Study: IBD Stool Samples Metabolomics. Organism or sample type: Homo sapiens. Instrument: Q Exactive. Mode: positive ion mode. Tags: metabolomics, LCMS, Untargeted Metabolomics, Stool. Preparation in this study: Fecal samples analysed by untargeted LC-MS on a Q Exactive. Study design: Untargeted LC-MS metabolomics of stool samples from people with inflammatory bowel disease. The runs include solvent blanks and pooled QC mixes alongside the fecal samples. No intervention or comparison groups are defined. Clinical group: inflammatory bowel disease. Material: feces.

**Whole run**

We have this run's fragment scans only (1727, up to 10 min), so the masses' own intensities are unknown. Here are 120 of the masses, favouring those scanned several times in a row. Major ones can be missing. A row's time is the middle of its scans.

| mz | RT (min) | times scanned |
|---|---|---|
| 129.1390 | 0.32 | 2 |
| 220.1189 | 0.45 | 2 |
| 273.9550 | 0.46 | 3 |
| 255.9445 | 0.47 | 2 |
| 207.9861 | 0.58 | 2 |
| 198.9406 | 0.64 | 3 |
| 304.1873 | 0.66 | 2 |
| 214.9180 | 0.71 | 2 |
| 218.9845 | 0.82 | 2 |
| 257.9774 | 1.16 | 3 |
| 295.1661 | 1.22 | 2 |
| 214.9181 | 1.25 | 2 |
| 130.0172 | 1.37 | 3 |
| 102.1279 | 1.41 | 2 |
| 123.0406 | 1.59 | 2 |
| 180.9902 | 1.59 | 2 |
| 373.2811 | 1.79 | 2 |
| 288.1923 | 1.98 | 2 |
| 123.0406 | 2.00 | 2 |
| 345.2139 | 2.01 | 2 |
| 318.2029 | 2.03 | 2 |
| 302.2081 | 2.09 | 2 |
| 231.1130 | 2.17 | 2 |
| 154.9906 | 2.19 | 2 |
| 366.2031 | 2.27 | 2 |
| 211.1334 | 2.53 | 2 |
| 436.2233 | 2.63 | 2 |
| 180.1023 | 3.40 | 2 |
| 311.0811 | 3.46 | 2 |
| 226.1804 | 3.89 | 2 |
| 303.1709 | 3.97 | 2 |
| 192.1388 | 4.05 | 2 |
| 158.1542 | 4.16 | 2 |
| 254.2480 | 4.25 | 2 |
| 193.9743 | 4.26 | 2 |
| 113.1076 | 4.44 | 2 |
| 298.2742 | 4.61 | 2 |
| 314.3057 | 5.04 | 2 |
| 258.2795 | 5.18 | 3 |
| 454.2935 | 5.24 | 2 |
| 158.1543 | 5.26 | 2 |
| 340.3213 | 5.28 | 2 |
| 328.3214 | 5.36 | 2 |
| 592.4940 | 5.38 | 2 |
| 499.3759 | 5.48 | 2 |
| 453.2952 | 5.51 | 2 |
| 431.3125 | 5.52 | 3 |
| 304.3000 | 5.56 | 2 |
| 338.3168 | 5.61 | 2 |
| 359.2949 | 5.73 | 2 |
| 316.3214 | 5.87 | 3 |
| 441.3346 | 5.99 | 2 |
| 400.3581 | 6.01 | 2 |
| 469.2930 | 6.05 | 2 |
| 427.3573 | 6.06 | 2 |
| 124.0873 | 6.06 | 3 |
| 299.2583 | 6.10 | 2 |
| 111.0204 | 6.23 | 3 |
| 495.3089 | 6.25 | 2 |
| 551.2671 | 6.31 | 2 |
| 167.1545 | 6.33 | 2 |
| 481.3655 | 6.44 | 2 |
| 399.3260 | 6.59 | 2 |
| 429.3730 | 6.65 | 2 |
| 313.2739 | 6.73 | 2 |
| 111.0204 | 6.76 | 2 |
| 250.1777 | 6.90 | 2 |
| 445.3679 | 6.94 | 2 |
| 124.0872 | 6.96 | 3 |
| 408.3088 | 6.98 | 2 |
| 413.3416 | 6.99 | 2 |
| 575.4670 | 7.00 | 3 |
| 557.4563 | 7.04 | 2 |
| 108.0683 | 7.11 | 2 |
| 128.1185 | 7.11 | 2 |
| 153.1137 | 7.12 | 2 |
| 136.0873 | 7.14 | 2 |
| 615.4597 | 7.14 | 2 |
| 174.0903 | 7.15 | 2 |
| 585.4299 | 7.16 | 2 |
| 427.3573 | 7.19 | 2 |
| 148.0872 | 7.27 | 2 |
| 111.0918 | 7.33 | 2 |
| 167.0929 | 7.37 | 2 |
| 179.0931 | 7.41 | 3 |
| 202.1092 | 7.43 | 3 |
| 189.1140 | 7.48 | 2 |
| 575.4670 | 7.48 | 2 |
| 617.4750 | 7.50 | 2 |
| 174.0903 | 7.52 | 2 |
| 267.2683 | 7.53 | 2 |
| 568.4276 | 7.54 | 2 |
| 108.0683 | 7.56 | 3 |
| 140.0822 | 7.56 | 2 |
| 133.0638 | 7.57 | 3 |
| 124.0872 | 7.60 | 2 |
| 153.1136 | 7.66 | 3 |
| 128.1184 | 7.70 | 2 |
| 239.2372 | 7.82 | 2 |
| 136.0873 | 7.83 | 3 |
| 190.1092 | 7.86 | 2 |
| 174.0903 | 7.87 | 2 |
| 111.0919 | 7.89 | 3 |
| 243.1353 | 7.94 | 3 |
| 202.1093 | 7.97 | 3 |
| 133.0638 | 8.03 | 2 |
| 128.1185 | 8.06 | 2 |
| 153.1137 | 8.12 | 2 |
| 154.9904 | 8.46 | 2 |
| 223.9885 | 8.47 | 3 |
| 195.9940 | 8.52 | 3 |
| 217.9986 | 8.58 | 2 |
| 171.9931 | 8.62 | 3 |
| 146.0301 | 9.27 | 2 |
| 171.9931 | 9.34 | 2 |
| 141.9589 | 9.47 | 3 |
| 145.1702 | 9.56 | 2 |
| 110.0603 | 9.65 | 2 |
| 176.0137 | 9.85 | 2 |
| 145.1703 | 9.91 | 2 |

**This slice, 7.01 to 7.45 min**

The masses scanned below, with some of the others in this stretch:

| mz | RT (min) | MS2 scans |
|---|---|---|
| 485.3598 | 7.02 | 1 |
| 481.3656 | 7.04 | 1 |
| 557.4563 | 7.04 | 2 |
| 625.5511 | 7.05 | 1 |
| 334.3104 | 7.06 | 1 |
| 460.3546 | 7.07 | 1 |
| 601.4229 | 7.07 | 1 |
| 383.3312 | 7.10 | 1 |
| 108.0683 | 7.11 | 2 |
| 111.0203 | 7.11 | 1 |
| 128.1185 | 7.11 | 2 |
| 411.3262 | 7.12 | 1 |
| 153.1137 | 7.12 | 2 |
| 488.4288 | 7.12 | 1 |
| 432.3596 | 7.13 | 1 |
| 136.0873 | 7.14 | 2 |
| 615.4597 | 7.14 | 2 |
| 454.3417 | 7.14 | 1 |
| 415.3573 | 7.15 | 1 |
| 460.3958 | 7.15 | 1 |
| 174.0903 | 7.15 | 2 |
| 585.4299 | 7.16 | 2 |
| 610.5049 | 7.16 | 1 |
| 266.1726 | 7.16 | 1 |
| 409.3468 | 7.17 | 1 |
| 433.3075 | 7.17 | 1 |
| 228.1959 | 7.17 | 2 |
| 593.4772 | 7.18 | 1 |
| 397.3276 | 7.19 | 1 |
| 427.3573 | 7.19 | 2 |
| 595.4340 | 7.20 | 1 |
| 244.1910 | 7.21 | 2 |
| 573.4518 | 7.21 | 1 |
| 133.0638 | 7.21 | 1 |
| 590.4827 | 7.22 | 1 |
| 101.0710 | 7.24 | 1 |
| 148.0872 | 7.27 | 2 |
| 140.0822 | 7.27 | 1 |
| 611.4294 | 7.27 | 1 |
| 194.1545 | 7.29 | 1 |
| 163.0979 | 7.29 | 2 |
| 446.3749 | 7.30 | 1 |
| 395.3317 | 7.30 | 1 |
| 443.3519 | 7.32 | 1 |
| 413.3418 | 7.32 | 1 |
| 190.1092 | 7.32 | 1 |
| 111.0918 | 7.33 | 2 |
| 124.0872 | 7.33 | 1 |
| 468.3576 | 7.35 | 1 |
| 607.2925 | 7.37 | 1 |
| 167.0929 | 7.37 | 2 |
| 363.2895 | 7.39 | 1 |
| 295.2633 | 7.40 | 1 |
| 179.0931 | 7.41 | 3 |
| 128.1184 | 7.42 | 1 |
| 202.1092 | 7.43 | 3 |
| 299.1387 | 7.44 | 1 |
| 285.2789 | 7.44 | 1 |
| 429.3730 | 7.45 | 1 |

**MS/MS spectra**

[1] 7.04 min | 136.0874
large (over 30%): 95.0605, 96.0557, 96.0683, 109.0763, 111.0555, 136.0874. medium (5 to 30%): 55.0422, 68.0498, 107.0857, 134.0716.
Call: The ion is C7H10N3+. Confidence 0.94.
Annotated peaks: 136.0874 = C7H10N3+ precursor | 109.0763 = C6H9N2+ loss of HCN | 96.0557 = C4H6N3+ loss of C3H4 | 95.0605 = C5H7N2+ loss of C2H3N | 68.0498 = C4H6N+ loss of C3H4N2

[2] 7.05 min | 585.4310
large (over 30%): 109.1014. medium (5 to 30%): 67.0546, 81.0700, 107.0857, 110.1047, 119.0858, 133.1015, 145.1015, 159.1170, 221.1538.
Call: [M+H]+ of C40H56O3. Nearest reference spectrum Antheraxanthin, CC(C=CC=C(C)C=CC1=C(C)CC(O)CC1(C)C)=CC=CC=C(C)C=CC=C(C)C=CC12OC1(C)CC(O)CC2(C)C; the fit is partial, so an isomer is as likely.
Annotated peaks: 221.1538 = C14H21O2+ | 159.1170 = C12H15+ | 145.1015 = C11H13+ | 133.1015 = C10H13+ | 119.0858 = C9H11+ | 109.1014 = C8H13+ | 107.0857 = C8H11+

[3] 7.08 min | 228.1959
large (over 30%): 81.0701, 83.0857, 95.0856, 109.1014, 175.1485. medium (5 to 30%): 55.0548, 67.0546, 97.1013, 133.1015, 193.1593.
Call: The ion is C13H26NO2+. Confidence 1.00.
Annotated peaks: 193.1593 = C13H21O+ loss of H2O + NH3 | 175.1485 = C13H19+ loss of 2 H2O + NH3 | 133.1015 = C10H13+ | 109.1014 = C8H13+ | 97.1013 = C7H13+ | 95.0856 = C7H11+ | 83.0857 = C6H11+ | 81.0701 = C6H9+ | 67.0546 = C5H7+ | 55.0548 = C4H7+

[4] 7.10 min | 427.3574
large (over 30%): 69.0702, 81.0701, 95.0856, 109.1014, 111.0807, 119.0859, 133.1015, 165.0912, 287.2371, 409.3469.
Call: The ion is C29H47O2+. Confidence 1.00.
Annotated peaks: 409.3469 = C29H45O+ loss of H2O | 287.2371 = C20H31O+ | 165.0912 = C10H13O2+ | 133.1015 = C10H13+ | 119.0859 = C9H11+ | 111.0807 = C7H11O+ | 109.1014 = C8H13+ | 95.0856 = C7H11+ | 81.0701 = C6H9+ | 69.0702 = C5H9+

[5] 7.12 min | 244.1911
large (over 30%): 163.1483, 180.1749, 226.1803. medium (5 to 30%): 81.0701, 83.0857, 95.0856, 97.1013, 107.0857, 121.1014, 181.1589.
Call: Ion C13H26NO3+, likely [M+H]+ of C13H25NO3; structure open. Confidence 0.96.
Possible structures for C13H25NO3 [M+H]+ (probability): 13-amino-13-oxotridecanoic acid, NC(=O)CCCCCCCCCCCC(=O)O (in silico): 0.21 | something else: 0.79
Annotated peaks: 226.1803 = C13H24NO2+ loss of H2O | 181.1589 = C12H21O+ loss of CH5NO2 | 180.1749 = C12H22N+ loss of CH2O2 + H2O | 163.1483 = C12H19+ | 121.1014 = C9H13+ | 107.0857 = C8H11+ | 97.1013 = C7H13+ | 95.0856 = C7H11+ | 83.0857 = C6H11+ | 81.0701 = C6H9+

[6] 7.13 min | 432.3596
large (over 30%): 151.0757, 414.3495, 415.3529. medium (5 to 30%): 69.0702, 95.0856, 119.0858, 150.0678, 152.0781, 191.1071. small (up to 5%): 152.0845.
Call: Losses from the precursor: H2O to 414.3495. Low-mass fragments fit 119.0858 C9H11+, 95.0856 C7H11+, 69.0702 C5H9+. Formula: undetermined. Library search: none.

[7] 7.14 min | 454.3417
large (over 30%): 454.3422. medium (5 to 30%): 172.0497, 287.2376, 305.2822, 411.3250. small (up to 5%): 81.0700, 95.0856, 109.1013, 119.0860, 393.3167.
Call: Low-mass fragments fit 119.0860 C9H11+, 109.1013 C8H13+, 95.0856 C7H11+, 81.0700 C6H9+. Formula: undetermined. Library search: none.

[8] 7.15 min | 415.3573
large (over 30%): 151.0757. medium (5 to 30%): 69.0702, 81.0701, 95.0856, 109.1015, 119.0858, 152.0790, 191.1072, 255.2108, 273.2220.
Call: Tentative composition C28H47O2+. Confidence 0.74.
Annotated peaks: 273.2220 = C19H29O+ | 255.2108 = C19H27+ | 191.1072 = C12H15O2+ | 151.0757 = C9H11O2+ | 119.0858 = C9H11+ | 109.1015 = C8H13+ | 95.0856 = C7H11+ | 81.0701 = C6H9+ | 69.0702 = C5H9+

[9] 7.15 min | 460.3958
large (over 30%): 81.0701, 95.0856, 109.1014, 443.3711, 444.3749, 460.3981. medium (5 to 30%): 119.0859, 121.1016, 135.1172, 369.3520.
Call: Tentative composition C30H54NS+. Confidence 0.81.
Annotated peaks: 460.3981 = C30H54NS+ precursor | 443.3711 = C30H51S+ loss of NH3 | 369.3520 = C27H45+ loss of C3H9NS | 135.1172 = C10H15+ | 121.1016 = C9H13+ | 119.0859 = C9H11+ | 109.1014 = C8H13+ | 95.0856 = C7H11+ | 81.0701 = C6H9+

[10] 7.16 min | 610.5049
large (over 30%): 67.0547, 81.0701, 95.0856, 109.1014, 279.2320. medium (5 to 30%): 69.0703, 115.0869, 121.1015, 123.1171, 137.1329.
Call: A weak lead: FA 36:4;O4, C36H64O6, [M+NH4]+. Confidence 0.51.
Annotated peaks: 279.2320 = C18H31O2+ | 137.1329 = C10H17+ | 123.1171 = C9H15+ | 121.1015 = C9H13+ | 109.1014 = C8H13+ | 95.0856 = C7H11+ | 81.0701 = C6H9+ | 69.0703 = C5H9+ | 67.0547 = C5H7+

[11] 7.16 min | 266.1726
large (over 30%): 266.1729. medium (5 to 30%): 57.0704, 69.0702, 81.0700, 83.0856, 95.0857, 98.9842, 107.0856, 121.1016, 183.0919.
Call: Tentative composition C13H25NNaO3+. Another ion of the same compound would help confirm this. Confidence 0.88.
Annotated peaks: 266.1729 = C13H25NNaO3+ precursor | 121.1016 = C9H13+ | 107.0856 = C8H11+ | 95.0857 = C7H11+ | 83.0856 = C6H11+ | 81.0700 = C6H9+ | 69.0702 = C5H9+ | 57.0704 = C4H9+

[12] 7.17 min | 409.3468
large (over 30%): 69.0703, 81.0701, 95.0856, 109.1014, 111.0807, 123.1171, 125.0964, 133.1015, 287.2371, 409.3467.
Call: Tentative composition C29H45O+. Another ion of the same compound would help confirm this. Confidence 0.86.
Annotated peaks: 409.3467 = C29H45O+ precursor | 287.2371 = C20H31O+ | 133.1015 = C10H13+ | 125.0964 = C8H13O+ | 123.1171 = C9H15+ | 111.0807 = C7H11O+ | 109.1014 = C8H13+ | 95.0856 = C7H11+ | 81.0701 = C6H9+ | 69.0703 = C5H9+

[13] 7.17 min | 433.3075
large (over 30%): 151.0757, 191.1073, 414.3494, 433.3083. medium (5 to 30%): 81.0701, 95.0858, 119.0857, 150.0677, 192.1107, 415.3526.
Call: The ion is C28H42NaO2+. Another ion of the same compound would help confirm this. Confidence 0.95.
Annotated peaks: 433.3083 = C28H42NaO2+ precursor | 191.1073 = C12H15O2+ | 151.0757 = C9H11O2+ | 150.0677 = C9H10O2+• | 119.0857 = C9H11+ | 95.0858 = C7H11+ | 81.0701 = C6H9+

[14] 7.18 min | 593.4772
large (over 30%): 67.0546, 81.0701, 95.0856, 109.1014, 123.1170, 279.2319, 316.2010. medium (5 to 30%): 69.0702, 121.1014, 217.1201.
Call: Comes out with scan 10, and the two masses fit one molecule, C36H64O6, as [M+NH4]+ there and [M+H]+ here. That would make the ion C36H65O6+.
Annotated peaks: 279.2319 = C18H31O2+ | 123.1170 = C9H15+ | 121.1014 = C9H13+ | 109.1014 = C8H13+ | 95.0856 = C7H11+ | 81.0701 = C6H9+ | 69.0702 = C5H9+ | 67.0546 = C5H7+

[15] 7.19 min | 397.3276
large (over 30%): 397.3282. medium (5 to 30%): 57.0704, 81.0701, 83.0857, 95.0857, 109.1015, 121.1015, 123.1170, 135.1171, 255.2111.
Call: Low-mass fragments fit 135.1171 C10H15+, 123.1170 C9H15+, 121.1015 C9H13+, 109.1015 C8H13+, 95.0857 C7H11+, 83.0857 C6H11+, 81.0701 C6H9+, 57.0704 C4H9+. Formula: undetermined. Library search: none.

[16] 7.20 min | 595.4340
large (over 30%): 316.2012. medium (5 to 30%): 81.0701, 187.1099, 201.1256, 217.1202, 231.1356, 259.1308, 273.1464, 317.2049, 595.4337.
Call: Low-mass fragments fit 81.0701 C6H9+. Ranked ion formulas (unconfirmed): C36H60NaO5+, score 0.22. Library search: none.

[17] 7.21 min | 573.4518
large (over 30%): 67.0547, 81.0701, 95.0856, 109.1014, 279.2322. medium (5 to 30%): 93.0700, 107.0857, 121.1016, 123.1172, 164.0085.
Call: Formula only (level 4): C36H60O5, [M+H]+.
Annotated peaks: 279.2322 = C18H31O2+ | 123.1172 = C9H15+ | 121.1016 = C9H13+ | 109.1014 = C8H13+ | 107.0857 = C8H11+ | 95.0856 = C7H11+ | 93.0700 = C7H9+ | 81.0701 = C6H9+ | 67.0547 = C5H7+

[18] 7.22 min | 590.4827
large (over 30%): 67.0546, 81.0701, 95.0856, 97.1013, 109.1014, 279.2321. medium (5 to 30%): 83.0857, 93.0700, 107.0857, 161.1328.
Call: Low-mass fragments fit 161.1328 C12H17+, 109.1014 C8H13+, 107.0857 C8H11+, 97.1013 C7H13+, 95.0856 C7H11+, 93.0700 C7H9+, 83.0857 C6H11+, 81.0701 C6H9+, 67.0546 C5H7+. Ranked ion formulas (unconfirmed): C33H68NO5S+, score 0.15. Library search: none.

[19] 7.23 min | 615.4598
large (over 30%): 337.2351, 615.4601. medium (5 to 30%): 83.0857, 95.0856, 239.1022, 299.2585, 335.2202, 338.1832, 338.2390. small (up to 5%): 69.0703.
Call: Comes out with scan 10, and the two masses fit one molecule, C36H64O6, as [M+NH4]+ there and [M+Na]+ here. So this ion is probably C36H64NaO6+.
Annotated peaks: 615.4601 = C36H64NaO6+ precursor | 337.2351 = C18H34NaO4+ | 335.2202 = C18H32NaO4+ | 299.2585 = C18H35O3+ | 95.0856 = C7H11+ | 83.0857 = C6H11+ | 69.0703 = C5H9+

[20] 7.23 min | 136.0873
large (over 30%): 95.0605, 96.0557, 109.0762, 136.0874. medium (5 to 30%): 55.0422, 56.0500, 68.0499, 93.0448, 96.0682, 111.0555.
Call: The ion is C7H10N3+. Confidence 0.94.
Annotated peaks: 136.0874 = C7H10N3+ precursor | 109.0762 = C6H9N2+ loss of HCN | 96.0557 = C4H6N3+ loss of C3H4 | 95.0605 = C5H7N2+ loss of C2H3N | 93.0448 = C5H5N2+ loss of C2H5N | 68.0499 = C4H6N+ loss of C3H4N2 | 56.0500 = C3H6N+ loss of C4H4N2

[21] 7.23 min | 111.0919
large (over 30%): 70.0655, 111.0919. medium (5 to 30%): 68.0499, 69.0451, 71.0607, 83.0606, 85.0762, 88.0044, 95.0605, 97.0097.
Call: The ion is C6H11N2+. Confidence 1.00.
Annotated peaks: 111.0919 = C6H11N2+ precursor | 95.0605 = C5H7N2+ loss of CH4 | 85.0762 = C4H9N2+ loss of C2H2 | 83.0606 = C4H7N2+ loss of C2H4 | 71.0607 = C3H7N2+ loss of C3H4 | 70.0655 = C4H8N+ loss of C2H3N | 69.0451 = C3H5N2+ loss of C3H6 | 68.0499 = C4H6N+ loss of C2H5N

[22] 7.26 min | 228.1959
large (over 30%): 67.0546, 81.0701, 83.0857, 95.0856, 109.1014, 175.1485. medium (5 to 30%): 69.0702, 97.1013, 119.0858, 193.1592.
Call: The ion is C13H26NO2+. Confidence 1.00.
Annotated peaks: 193.1592 = C13H21O+ loss of H2O + NH3 | 175.1485 = C13H19+ loss of 2 H2O + NH3 | 119.0858 = C9H11+ | 109.1014 = C8H13+ | 97.1013 = C7H13+ | 95.0856 = C7H11+ | 83.0857 = C6H11+ | 81.0701 = C6H9+ | 69.0702 = C5H9+ | 67.0546 = C5H7+

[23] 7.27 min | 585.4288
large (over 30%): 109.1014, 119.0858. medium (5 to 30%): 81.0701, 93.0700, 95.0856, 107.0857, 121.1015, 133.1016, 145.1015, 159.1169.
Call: Tentative: Antheraxanthin (C40H56O3, [M+H]+), CC(C=CC=C(C)C=CC1=C(C)CC(O)CC1(C)C)=CC=CC=C(C)C=CC=C(C)C=CC12OC1(C)CC(O)CC2(C)C, or a close isomer.
Annotated peaks: 159.1169 = C12H15+ | 145.1015 = C11H13+ | 133.1016 = C10H13+ | 121.1015 = C9H13+ | 119.0858 = C9H11+ | 109.1014 = C8H13+ | 107.0857 = C8H11+ | 95.0856 = C7H11+ | 93.0700 = C7H9+

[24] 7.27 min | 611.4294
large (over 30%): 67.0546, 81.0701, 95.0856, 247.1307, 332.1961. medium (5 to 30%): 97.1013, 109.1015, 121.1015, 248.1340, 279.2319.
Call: Low-mass fragments fit 121.1015 C9H13+, 109.1015 C8H13+, 97.1013 C7H13+, 95.0856 C7H11+, 81.0701 C6H9+, 67.0546 C5H7+. Formula: undetermined. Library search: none.

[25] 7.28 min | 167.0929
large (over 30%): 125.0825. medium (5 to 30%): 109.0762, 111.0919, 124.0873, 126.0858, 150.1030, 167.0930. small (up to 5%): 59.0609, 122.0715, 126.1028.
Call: Ion C7H11N4O+, likely [M+H]+ of C7H10N4O; structure open. Confidence 0.94.
Possible structures for C7H10N4O [M+H]+ (probability): CC(=O)Nc1nc(C)nc(C)n1 (in silico): 0.06 | CC(=O)Nc1nnc(C)c(C)n1 (in silico): 0.05 | N-[6-(methylamino)pyrimidin-4-yl]acetamide, CNc1cc(NC(C)=O)ncn1: 0.04 | something else: 0.85
Annotated peaks: 167.0930 = C7H11N4O+ precursor | 125.0825 = C5H9N4+ loss of C2H2O | 124.0873 = C6H10N3+ loss of HNCO | 111.0919 = C6H11N2+ loss of CN2O | 109.0762 = C6H9N2+ loss of CH2N2O | 59.0609 = C2H7N2+

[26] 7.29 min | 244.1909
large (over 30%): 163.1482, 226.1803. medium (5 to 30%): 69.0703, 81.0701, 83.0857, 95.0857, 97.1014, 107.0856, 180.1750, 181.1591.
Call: Ion C13H26NO3+, likely [M+H]+ of C13H25NO3; structure open. Confidence 0.96.
Possible structures for C13H25NO3 [M+H]+ (probability): 13-amino-13-oxotridecanoic acid, NC(=O)CCCCCCCCCCCC(=O)O (in silico): 0.21 | something else: 0.79
Annotated peaks: 226.1803 = C13H24NO2+ loss of H2O | 181.1591 = C12H21O+ loss of CH5NO2 | 180.1750 = C12H22N+ loss of CH2O2 + H2O | 163.1482 = C12H19+ | 107.0856 = C8H11+ | 97.1014 = C7H13+ | 95.0857 = C7H11+ | 83.0857 = C6H11+ | 81.0701 = C6H9+ | 69.0703 = C5H9+

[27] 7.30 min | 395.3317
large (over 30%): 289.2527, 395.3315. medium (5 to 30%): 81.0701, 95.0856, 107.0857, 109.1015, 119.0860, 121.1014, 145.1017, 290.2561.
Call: Tentative composition C28H43O+. Confidence 0.67.
Annotated peaks: 395.3315 = C28H43O+ precursor | 289.2527 = C20H33O+ | 145.1017 = C11H13+ | 121.1014 = C9H13+ | 119.0860 = C9H11+ | 109.1015 = C8H13+ | 107.0857 = C8H11+ | 95.0856 = C7H11+ | 81.0701 = C6H9+

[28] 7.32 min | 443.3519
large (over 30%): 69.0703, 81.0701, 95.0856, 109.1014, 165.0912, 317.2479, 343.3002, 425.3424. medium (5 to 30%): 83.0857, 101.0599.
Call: The ion is C29H47O3+. Confidence 0.98.
Annotated peaks: 425.3424 = C29H45O2+ loss of H2O | 343.3002 = C24H39O+ | 317.2479 = C21H33O2+ | 165.0912 = C10H13O2+ | 109.1014 = C8H13+ | 101.0599 = C5H9O2+ | 95.0856 = C7H11+ | 83.0857 = C6H11+ | 81.0701 = C6H9+ | 69.0703 = C5H9+

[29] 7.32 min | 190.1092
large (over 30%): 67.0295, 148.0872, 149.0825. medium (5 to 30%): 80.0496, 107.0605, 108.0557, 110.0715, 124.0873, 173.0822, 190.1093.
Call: The ion is C9H12N5+. Confidence 0.99.
Annotated peaks: 190.1093 = C9H12N5+ precursor | 173.0822 = C9H9N4+ loss of NH3 | 149.0825 = C7H9N4+ loss of C2H3N | 148.0872 = C8H10N3+ loss of CH2N2 | 124.0873 = C6H10N3+ loss of C3H2N2 | 110.0715 = C5H8N3+ loss of C4H4N2 | 108.0557 = C5H6N3+ loss of C4H6N2 | 107.0605 = C6H7N2+ loss of C3H5N3 | 80.0496 = C5H6N+ | 67.0295 = C3H3N2+

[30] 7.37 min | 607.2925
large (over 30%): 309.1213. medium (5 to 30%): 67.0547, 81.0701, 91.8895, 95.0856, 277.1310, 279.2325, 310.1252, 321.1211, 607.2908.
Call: Tentative composition C36H39N4O5+.

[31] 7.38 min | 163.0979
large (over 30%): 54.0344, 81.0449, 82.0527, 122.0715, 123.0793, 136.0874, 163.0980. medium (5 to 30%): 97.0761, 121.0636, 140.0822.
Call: The ion is C8H11N4+. Confidence 1.00.
Annotated peaks: 163.0980 = C8H11N4+ precursor | 136.0874 = C7H10N3+ loss of HCN | 123.0793 = C6H9N3+• | 122.0715 = C6H8N3+ loss of C2H3N | 121.0636 = C6H7N3+• | 97.0761 = C5H9N2+ loss of C3H2N2 | 81.0449 = C4H5N2+ loss of C4H6N2 | 54.0344 = C3H4N+

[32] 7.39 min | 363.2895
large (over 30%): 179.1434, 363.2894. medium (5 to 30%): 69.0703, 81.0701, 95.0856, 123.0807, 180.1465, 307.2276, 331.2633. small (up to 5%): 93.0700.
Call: The ion is C23H39O3+. Confidence 0.96. Class: Fatty Acyls.
Annotated peaks: 363.2894 = C23H39O3+ precursor | 331.2633 = C22H35O2+ loss of CH4O | 307.2276 = C19H31O3+ loss of C4H8 | 179.1434 = C12H19O+ | 123.0807 = C8H11O+ | 95.0856 = C7H11+ | 93.0700 = C7H9+ | 81.0701 = C6H9+ | 69.0703 = C5H9+

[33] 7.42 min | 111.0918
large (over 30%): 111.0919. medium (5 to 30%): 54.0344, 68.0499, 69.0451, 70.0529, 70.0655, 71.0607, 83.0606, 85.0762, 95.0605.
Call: The ion is C6H11N2+. Confidence 1.00.
Annotated peaks: 111.0919 = C6H11N2+ precursor | 95.0605 = C5H7N2+ loss of CH4 | 85.0762 = C4H9N2+ loss of C2H2 | 83.0606 = C4H7N2+ loss of C2H4 | 71.0607 = C3H7N2+ loss of C3H4 | 70.0655 = C4H8N+ loss of C2H3N | 69.0451 = C3H5N2+ loss of C3H6 | 68.0499 = C4H6N+ loss of C2H5N | 54.0344 = C3H4N+ loss of C3H7N

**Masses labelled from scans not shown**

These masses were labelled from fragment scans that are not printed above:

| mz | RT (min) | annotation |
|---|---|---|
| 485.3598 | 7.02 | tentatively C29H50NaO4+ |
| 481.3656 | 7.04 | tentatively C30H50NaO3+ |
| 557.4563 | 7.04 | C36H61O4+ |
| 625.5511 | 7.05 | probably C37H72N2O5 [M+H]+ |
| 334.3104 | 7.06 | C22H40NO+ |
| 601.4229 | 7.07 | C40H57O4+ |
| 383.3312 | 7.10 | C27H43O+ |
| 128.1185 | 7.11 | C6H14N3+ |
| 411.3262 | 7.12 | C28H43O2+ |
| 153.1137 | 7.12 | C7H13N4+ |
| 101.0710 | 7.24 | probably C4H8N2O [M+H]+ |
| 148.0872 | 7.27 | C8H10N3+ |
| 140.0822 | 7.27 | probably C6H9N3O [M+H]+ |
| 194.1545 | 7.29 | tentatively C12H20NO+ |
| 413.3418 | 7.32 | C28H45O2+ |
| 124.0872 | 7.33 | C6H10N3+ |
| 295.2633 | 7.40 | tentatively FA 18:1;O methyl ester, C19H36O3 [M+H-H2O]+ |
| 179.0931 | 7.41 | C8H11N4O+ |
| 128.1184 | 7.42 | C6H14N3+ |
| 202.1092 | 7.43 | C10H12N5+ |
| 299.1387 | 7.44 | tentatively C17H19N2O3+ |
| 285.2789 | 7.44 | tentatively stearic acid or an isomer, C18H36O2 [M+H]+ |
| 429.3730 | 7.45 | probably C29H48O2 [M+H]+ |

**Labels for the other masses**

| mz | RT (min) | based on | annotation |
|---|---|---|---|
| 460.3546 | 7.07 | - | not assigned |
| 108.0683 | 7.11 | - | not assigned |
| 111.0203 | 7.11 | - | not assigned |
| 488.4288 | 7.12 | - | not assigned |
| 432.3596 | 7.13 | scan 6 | not assigned |
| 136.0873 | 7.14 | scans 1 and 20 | C7H10N3+ |
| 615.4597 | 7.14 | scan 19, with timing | probably [M+Na]+ of the molecule that gives 610.5049 (tentatively FA 36:4;O4) |
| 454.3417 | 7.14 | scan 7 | not assigned |
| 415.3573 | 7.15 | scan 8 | tentatively C28H47O2+ |
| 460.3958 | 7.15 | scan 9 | tentatively C30H54NS+ |
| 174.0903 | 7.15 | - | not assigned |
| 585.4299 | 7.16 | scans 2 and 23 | tentatively Antheraxanthin or an isomer, C40H56O3 [M+H]+ |
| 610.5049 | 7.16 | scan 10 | tentatively FA 36:4;O4, C36H64O6 [M+NH4]+ |
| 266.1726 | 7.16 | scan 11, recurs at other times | tentatively C13H25NNaO3+ (perhaps background, or a peak's tail) |
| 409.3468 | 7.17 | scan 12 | tentatively C29H45O+ |
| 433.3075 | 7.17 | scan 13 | probably C28H42NaO2+ |
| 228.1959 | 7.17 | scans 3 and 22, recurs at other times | C13H26NO2+ (perhaps background, or a peak's tail) |
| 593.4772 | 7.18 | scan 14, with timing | probably [M+H]+ of the molecule that gives 610.5049 (tentatively FA 36:4;O4) |
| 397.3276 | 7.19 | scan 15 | not assigned |
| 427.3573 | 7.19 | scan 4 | C29H47O2+ |
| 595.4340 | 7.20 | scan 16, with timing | probably [M+Na]+ of the molecule that gives 573.4518 (C36H60O5) |
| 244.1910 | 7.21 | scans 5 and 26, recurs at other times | probably C13H25NO3 [M+H]+ (perhaps background, or a peak's tail) |
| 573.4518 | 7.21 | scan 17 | probably C36H60O5 [M+H]+ |
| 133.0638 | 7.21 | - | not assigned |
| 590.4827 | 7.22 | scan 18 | not assigned |
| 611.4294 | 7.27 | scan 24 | not assigned |
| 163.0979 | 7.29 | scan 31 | C8H11N4+ |
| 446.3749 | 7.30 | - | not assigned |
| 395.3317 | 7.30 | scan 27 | tentatively C28H43O+ |
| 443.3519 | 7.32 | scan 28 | C29H47O3+ |
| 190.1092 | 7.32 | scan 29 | C9H12N5+ |
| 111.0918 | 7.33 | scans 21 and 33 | C6H11N2+ |
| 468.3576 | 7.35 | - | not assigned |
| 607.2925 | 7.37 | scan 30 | tentatively C36H39N4O5+ |
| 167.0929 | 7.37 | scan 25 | probably C7H10N4O [M+H]+ |
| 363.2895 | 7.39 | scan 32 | C23H39O3+ |

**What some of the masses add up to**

- At 7.16 min, 3 masses probably come from one molecule, tentatively FA 36:4;O4 (C36H64O6): 610.5049 [M+NH4]+, 593.4772 [M+H]+ and 615.4597 [M+Na]+.
- At 7.21 min, 2 masses probably come from one molecule, C36H60O5: 573.4518 [M+H]+ and 595.4340 [M+Na]+.